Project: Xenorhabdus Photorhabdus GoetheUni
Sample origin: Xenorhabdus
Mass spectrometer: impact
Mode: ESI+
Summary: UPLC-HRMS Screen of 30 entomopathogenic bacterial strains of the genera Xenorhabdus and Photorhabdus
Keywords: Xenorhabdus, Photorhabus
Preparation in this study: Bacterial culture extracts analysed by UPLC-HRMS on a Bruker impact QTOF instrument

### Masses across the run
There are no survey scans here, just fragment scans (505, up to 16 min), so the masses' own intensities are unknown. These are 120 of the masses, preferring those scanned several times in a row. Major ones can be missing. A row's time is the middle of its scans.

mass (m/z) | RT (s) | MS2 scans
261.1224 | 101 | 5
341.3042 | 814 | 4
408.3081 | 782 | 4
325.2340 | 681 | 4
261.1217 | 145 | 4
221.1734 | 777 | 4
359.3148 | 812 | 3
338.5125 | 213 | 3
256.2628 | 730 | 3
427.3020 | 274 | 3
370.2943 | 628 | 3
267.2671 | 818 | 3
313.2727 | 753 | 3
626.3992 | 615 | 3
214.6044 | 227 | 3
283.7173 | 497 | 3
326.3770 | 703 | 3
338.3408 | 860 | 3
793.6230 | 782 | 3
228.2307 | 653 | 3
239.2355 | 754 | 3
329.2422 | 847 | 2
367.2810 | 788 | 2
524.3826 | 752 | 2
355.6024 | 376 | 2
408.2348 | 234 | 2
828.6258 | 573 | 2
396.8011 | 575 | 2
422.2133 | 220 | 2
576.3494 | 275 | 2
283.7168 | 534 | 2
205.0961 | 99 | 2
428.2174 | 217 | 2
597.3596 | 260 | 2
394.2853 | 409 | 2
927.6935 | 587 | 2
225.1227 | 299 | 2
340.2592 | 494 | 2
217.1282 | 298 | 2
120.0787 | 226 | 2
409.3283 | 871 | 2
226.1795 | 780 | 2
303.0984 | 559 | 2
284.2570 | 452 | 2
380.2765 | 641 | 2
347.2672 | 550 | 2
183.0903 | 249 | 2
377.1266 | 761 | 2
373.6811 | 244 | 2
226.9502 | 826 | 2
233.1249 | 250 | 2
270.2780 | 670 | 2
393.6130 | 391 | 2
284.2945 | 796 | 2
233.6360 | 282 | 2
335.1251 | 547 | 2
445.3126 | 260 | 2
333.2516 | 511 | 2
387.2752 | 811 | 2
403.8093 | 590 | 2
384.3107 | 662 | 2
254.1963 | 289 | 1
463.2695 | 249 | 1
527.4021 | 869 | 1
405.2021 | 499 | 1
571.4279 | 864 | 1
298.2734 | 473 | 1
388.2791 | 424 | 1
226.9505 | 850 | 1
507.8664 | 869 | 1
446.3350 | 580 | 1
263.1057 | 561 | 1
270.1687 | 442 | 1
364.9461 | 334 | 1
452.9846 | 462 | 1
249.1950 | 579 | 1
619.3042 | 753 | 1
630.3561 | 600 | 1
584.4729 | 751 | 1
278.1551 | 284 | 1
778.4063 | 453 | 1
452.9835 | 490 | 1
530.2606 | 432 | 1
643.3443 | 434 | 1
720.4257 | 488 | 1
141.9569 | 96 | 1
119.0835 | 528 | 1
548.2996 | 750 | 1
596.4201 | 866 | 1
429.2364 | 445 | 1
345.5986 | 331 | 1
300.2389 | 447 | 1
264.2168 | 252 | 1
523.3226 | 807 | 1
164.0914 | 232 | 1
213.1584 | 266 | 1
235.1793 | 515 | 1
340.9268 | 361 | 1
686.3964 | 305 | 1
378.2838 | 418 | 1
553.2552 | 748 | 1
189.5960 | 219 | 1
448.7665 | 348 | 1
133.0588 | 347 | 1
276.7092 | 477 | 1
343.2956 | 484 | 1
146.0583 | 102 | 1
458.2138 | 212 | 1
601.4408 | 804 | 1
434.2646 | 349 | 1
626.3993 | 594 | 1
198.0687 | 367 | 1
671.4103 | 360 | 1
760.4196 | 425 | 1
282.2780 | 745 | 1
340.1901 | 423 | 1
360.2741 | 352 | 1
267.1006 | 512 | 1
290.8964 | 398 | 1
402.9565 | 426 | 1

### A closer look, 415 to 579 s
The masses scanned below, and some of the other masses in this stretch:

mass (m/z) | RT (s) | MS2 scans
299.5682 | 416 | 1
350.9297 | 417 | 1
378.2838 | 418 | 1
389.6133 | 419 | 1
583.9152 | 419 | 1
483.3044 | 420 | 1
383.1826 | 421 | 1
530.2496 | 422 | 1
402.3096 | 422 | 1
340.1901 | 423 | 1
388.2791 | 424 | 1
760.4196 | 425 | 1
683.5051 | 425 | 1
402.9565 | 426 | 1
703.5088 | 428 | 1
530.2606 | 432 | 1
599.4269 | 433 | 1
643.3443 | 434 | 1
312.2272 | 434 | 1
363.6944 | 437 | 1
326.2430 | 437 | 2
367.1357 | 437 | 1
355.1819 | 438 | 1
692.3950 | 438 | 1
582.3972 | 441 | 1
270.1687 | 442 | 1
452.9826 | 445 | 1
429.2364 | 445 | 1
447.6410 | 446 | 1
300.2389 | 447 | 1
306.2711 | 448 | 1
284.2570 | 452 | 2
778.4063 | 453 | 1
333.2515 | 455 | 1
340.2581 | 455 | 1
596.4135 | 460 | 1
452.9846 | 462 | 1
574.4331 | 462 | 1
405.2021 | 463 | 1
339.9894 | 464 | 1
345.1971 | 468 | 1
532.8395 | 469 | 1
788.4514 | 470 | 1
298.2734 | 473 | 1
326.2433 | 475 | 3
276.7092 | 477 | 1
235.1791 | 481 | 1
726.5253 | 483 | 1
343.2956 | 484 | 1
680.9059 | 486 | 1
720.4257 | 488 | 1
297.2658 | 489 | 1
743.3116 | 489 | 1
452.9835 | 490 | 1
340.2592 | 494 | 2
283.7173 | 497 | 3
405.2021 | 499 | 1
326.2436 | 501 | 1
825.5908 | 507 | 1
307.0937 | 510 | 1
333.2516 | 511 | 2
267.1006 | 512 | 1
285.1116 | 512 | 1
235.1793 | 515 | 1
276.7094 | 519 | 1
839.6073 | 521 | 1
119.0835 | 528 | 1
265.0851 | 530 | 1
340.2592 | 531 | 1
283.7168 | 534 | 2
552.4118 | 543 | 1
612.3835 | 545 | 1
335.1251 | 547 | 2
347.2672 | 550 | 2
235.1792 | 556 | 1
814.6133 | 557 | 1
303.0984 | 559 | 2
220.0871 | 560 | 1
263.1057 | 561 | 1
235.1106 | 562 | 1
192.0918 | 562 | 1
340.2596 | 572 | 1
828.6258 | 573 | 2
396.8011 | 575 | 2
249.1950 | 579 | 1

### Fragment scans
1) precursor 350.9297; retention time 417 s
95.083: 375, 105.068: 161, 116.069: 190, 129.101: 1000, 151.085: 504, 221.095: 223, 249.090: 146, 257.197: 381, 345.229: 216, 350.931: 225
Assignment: Fragments with one fitting formula: 116.069 C5H10NO2+. No confident formula. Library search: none.

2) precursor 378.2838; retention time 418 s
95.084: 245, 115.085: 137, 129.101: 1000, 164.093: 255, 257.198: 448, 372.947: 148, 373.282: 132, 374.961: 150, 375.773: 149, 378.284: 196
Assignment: Fragments with one fitting formula: 115.085 C5H11N2O+. No confident formula. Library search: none.

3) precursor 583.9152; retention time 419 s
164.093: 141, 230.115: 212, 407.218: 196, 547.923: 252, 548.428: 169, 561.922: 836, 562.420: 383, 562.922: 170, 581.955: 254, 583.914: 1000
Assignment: No confident formula. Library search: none.

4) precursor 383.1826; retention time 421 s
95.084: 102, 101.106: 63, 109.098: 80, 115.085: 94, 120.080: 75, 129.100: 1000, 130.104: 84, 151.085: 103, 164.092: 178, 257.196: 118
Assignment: Fragments with one fitting formula: 115.085 C5H11N2O+, 101.106 C5H13N2+. No confident formula. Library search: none.

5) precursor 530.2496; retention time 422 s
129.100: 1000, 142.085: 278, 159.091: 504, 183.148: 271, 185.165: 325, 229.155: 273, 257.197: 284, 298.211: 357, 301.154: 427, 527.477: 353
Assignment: No confident formula. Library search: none.

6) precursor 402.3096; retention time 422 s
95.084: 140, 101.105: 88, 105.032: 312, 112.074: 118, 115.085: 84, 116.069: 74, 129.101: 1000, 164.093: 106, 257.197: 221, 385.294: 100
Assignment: Fragments with one fitting formula: 116.069 C5H10NO2+, 115.085 C5H11N2O+, 101.105 C5H13N2+. Candidate ion formulas, none certain: C24H40N3O2+, score 0.26. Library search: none.

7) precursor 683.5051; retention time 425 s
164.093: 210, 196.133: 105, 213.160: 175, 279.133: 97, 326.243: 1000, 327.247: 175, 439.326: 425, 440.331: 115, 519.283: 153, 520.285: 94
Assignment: C35H67N6O7+; most likely C35H66N6O7 as [M+H]+. No structure assigned. (p = 0.95).
Peaks:
  m/z 196.133 C11H18NO2+
  m/z 213.160 C16H21+
  m/z 439.326 C23H43N4O4+
Candidates for C35H66N6O7 [M+H]+, with the chance of each:
  CNC(C(=O)NC(C(=O)N(C)C(C(=O)N(C)C(C(=O)N(C)C(C(=O)N(C)C(C(=O)O)C(C)C)C(C)C)C(C)C)C(C)C)C(C)C)C(C)C (in silico) (19%)
  not listed (81%)

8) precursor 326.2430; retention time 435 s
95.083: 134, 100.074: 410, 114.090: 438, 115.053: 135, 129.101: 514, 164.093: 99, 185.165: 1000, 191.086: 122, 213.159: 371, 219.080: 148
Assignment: Candidate ion formulas, none certain: C17H32N3O3+, score 0.27. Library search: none.

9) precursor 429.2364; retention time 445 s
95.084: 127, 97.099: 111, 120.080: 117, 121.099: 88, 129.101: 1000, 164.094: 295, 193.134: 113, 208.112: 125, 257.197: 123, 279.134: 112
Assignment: Fragments with one fitting formula: 97.099 C7H13+. Candidate ion formulas, none certain: C24H33N2O5+, score 0.18. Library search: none.

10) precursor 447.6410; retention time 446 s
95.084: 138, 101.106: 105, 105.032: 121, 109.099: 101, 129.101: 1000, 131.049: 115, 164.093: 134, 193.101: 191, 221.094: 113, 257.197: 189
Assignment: Fragments with one fitting formula: 101.106 C5H13N2+. No confident formula. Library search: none.

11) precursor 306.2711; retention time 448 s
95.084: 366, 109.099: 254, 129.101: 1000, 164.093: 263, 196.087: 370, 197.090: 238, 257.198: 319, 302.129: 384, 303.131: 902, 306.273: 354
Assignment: No confident formula. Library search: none.

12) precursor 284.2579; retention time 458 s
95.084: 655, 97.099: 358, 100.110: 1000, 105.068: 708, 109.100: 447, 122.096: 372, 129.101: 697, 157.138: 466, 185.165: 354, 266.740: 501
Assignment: C17H34NO2+; most likely C17H33NO2 as [M+H]+. No structure assigned. This scan alone may not settle the call. (p = 0.87).
Peaks:
  m/z 95.084 C7H11+
  m/z 97.099 C7H13+
  m/z 100.110 C6H14N+
  m/z 105.068 C8H9+
  m/z 109.100 C8H13+
  m/z 122.096 C8H12N+

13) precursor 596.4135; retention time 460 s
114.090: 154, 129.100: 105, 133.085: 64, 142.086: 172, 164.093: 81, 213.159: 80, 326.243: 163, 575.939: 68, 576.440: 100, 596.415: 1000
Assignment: C32H55N5NaO4+; most likely C32H55N5O4 as [M+Na]+. No structure assigned. (p = 0.88). Class: Carboxylic acids and derivatives. This ion alone may not settle the call.
Peaks:
  m/z 114.090 C6H12NO+
  m/z 142.086 C7H12NO2+
  m/z 596.415 C32H55N5NaO4+ precursor

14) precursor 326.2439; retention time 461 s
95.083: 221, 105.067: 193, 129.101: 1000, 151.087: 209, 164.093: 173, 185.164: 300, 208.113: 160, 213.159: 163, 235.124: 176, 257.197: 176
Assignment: Candidate ion formulas, none certain: C17H32N3O3+, score 0.12. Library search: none.

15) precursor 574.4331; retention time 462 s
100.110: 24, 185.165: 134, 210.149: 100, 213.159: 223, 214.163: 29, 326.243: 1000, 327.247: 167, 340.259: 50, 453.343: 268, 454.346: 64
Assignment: Comes out with scan 13, and together they fit one molecule, C32H55N5O4, as [M+Na]+ there and [M+H]+ here. The ion is then C32H56N5O4+.
Peaks:
  m/z 185.165 C10H21N2O+
  m/z 210.149 C12H20NO2+
Candidates for C32H55N5O4 [M+H]+, with the chance of each:
  CNC(C(=O)NC(C(=O)N(C)C(C(=O)N(C)C(CC(C)C)C(=O)NCCc1ccccc1)C(C)C)C(C)C)C(C)C (in silico) (11%)
  Rhabdopeptide 1, CNC(CC(C)C)C(=O)N(C)C(C(=O)NC(C(=O)N(C)C(C(=O)NCCc1ccccc1)C(C)C)C(C)C)C(C)C (10%)
  CCC(C)C(C(=O)NCCc1ccccc1)N(C)C(=O)C(C(C)C)N(C)C(=O)C(NC(=O)C(NC)C(C)C)C(C)C (in silico) (4%)
  CNC(CC(C)C)C(=O)NC(C(=O)N(C)C(C(=O)N(C)C(C(=O)NCCc1ccccc1)C(C)C)C(C)C)C(C)C (3%)
  not listed (72%)

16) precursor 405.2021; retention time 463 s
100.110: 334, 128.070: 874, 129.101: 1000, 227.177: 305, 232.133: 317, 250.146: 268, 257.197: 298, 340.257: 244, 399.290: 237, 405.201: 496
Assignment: Fragments with one fitting formula: 100.110 C6H14N+. No confident formula. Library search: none.

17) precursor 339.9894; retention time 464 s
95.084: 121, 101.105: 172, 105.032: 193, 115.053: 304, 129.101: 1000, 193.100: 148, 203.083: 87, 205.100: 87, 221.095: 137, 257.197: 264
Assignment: Fragments with one fitting formula: 101.105 C5H13N2+. No confident formula. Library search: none.

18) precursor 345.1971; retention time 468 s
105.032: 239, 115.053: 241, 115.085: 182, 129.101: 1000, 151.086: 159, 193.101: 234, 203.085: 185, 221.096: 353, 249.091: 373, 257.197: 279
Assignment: Fragments with one fitting formula: 115.085 C5H11N2O+. No confident formula. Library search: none.

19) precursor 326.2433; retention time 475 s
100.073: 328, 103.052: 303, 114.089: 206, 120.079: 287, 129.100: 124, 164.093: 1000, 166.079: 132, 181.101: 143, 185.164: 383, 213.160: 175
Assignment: Candidate ion formulas, none certain: C17H32N3O3+, score 0.16. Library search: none.

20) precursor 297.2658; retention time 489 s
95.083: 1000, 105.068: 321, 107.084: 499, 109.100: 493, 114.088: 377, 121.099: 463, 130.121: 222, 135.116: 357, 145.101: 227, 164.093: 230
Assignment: No confident formula. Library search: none.

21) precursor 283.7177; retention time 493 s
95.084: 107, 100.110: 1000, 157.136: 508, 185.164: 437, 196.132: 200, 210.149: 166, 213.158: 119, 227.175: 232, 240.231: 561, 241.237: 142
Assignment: No confident formula. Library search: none.

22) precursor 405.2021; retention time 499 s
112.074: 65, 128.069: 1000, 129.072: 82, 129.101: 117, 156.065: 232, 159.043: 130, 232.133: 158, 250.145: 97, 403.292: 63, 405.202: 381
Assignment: C21H29N2O6+; most likely C21H28N2O6 as [M+H]+. No structure assigned. This scan alone may not settle the call. (p = 0.77).
Peaks:
  m/z 112.074 C6H10NO+
  m/z 128.069 C6H10NO2+
  m/z 156.065 C7H10NO3+
  m/z 159.043 C10H7O2+
  m/z 232.133 C14H18NO2+
  m/z 405.202 C21H29N2O6+ precursor
Candidates for C21H28N2O6 [M+H]+, with the chance of each:
  CC(C)CC(NC(=O)C(O)C(=O)C1CCCN1)C1Cc2cccc(O)c2C(=O)O1 (in silico) (10%)
  not listed (90%)

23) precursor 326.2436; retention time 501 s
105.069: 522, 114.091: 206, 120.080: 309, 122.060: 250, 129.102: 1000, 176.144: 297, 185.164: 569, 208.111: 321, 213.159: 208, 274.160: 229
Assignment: Fragments with one fitting formula: 120.080 C8H10N+. Often a marker: 120.080 (phenylalanine immonium); isomers are possible. No confident formula. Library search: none.

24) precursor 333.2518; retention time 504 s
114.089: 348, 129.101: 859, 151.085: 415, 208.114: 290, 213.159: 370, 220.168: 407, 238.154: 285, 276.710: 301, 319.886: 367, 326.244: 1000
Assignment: No confident formula. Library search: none.

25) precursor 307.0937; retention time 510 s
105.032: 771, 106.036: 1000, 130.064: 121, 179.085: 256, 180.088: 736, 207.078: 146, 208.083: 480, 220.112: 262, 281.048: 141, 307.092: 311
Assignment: C17H16NaO4+; most likely C17H16O4 as [M+Na]+. No structure assigned. This ion alone may not settle the call. (p = 0.81).
Peaks:
  m/z 179.085 C14H11+
  m/z 307.092 C17H16NaO4+ precursor

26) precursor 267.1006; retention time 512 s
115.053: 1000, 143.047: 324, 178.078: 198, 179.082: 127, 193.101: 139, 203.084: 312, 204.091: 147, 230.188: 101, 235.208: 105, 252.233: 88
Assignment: Composition C17H15O3+; not identified further. (p = 0.98).
Peaks:
  m/z 115.053 C9H7+
  m/z 143.047 C10H7O+
  m/z 179.082 C14H11+
  m/z 193.101 C15H13+
  m/z 203.084 C16H11+

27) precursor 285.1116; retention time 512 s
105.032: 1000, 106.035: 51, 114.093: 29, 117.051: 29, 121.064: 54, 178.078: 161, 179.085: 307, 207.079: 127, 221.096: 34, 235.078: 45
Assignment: Appears at about the same time as scan 25, and the two masses fit one molecule, C17H16O4, as [M+Na]+ there and [M+H]+ here. So this ion is probably C17H17O4+.
Peaks:
  m/z 105.032 C7H5O+
  m/z 121.064 C8H9O+
  m/z 179.085 C14H11+
  m/z 207.079 C15H11O+
Candidates for C17H16O4 [M+H]+, with the chance of each:
  CC(COC(=O)c1ccccc1)OC(=O)c1ccccc1 (10%)
  not listed (90%)

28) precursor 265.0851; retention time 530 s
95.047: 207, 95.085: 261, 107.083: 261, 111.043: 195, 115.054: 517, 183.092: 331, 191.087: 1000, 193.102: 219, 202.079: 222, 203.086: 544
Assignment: Composition C17H13O3+; not identified further. This scan alone may not settle the call.

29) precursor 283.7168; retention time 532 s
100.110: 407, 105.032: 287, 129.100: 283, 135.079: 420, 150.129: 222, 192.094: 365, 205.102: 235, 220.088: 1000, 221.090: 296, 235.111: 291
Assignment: No confident formula. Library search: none.

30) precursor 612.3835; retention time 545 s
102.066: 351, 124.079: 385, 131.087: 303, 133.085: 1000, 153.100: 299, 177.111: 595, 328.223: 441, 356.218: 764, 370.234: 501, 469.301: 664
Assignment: Candidate ion formulas, none certain: C31H54N3O9+, score 0.08. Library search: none.

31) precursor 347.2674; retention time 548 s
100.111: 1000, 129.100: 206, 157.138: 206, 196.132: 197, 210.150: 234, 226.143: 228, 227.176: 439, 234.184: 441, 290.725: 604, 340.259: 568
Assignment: Fragments with one fitting formula: 100.111 C6H14N+. No confident formula. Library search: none.

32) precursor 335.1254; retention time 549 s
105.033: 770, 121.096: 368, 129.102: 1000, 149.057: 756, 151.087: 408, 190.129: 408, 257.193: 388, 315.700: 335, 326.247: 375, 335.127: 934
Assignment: No confident formula. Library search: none.

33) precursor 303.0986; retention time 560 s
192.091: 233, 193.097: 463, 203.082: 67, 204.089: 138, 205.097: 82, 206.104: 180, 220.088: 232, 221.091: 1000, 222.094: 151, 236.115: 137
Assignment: Best ion formula, uncertain: C18H16NaO3+. This ion alone may not settle the call. (p = 0.86)

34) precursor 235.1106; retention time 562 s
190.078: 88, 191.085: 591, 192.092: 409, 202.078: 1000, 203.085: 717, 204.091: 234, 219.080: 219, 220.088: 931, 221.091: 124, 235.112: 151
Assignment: Composition C17H15O+; not identified further. This scan alone may not settle the call. (p = 0.98).
Peaks:
  m/z 191.085 C15H11+
  m/z 203.085 C16H11+
  m/z 219.080 C16H11O+
  m/z 235.112 C17H15O+ precursor

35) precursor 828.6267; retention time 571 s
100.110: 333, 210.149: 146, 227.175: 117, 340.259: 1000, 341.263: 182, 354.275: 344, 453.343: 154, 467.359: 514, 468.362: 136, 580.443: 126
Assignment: Best ion formula, uncertain: C46H82N7O6+. (p = 0.51).
Peaks:
  m/z 100.110 C6H14N+
  m/z 210.149 C12H20NO2+

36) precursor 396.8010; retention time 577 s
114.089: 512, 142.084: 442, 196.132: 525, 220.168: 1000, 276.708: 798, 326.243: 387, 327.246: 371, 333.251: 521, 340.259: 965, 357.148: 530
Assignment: No confident formula. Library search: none.

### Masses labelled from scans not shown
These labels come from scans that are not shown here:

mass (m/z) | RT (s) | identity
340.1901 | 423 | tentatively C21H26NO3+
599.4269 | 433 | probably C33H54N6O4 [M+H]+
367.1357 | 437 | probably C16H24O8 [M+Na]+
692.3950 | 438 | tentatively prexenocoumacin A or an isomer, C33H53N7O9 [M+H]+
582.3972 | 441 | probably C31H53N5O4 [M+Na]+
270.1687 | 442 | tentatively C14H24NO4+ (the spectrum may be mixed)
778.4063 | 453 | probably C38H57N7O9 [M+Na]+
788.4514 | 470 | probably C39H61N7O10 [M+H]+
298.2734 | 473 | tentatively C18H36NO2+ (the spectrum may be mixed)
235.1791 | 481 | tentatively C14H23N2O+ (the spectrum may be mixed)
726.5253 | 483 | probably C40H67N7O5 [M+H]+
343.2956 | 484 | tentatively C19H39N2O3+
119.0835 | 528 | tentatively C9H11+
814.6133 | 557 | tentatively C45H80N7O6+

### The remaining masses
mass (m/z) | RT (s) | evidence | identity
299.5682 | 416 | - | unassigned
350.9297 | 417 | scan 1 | unassigned
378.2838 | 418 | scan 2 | unassigned
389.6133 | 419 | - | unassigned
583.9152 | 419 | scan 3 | unassigned
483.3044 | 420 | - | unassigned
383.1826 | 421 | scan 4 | unassigned
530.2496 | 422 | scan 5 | unassigned
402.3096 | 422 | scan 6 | unassigned
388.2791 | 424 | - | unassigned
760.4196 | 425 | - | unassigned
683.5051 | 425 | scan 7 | probably C35H66N6O7 [M+H]+
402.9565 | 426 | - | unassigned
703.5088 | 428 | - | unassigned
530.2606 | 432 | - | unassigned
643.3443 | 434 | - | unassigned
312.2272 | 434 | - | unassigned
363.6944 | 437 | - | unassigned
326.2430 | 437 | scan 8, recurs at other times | unassigned (perhaps background, or a peak's tail)
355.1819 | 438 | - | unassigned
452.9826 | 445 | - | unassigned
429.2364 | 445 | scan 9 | unassigned
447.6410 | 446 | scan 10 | unassigned
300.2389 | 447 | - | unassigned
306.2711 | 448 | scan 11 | unassigned
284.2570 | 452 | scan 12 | probably C17H33NO2 [M+H]+
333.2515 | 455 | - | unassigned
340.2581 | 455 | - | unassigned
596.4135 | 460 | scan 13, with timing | probably [M+Na]+ of the molecule that gives 574.4331 (C32H55N5O4)
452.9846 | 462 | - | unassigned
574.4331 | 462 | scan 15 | probably C32H55N5O4 [M+H]+
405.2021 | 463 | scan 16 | unassigned
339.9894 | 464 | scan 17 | unassigned
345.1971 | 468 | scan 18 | unassigned
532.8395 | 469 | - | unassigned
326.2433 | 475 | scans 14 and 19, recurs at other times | unassigned (perhaps background, or a peak's tail)
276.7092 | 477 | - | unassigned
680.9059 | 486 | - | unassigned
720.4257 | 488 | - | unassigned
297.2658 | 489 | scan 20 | unassigned
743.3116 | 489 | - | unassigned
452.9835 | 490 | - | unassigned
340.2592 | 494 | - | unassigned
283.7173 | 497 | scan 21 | unassigned
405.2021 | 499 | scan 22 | probably C21H28N2O6 [M+H]+
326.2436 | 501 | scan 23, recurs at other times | unassigned (perhaps background, or a peak's tail)
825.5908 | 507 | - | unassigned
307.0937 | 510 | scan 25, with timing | probably [M+Na]+ of the molecule that gives 285.1116 (C17H16O4)
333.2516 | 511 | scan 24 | unassigned
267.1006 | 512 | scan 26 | C17H15O3+
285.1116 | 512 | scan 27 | probably C17H16O4 [M+H]+
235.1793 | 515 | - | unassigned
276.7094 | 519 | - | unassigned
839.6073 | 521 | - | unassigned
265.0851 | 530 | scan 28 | probably C17H13O3+
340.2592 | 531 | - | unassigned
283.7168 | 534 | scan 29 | unassigned
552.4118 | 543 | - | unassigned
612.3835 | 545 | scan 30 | unassigned
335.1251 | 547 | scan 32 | unassigned
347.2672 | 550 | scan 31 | unassigned
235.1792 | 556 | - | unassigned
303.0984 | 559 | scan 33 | tentatively C18H16NaO3+
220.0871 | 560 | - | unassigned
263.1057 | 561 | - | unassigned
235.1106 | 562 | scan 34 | probably C17H15O+
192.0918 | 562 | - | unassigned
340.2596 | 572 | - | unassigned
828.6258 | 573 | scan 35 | tentatively C46H82N7O6+
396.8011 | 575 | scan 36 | unassigned
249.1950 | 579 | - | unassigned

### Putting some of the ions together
- At 462 s, 2 masses probably come from one molecule, C32H55N5O4: 574.4331 [M+H]+ and 596.4135 [M+Na]+.
- At 512 s, 2 masses probably come from one molecule, C17H16O4: 285.1116 [M+H]+ and 307.0937 [M+Na]+.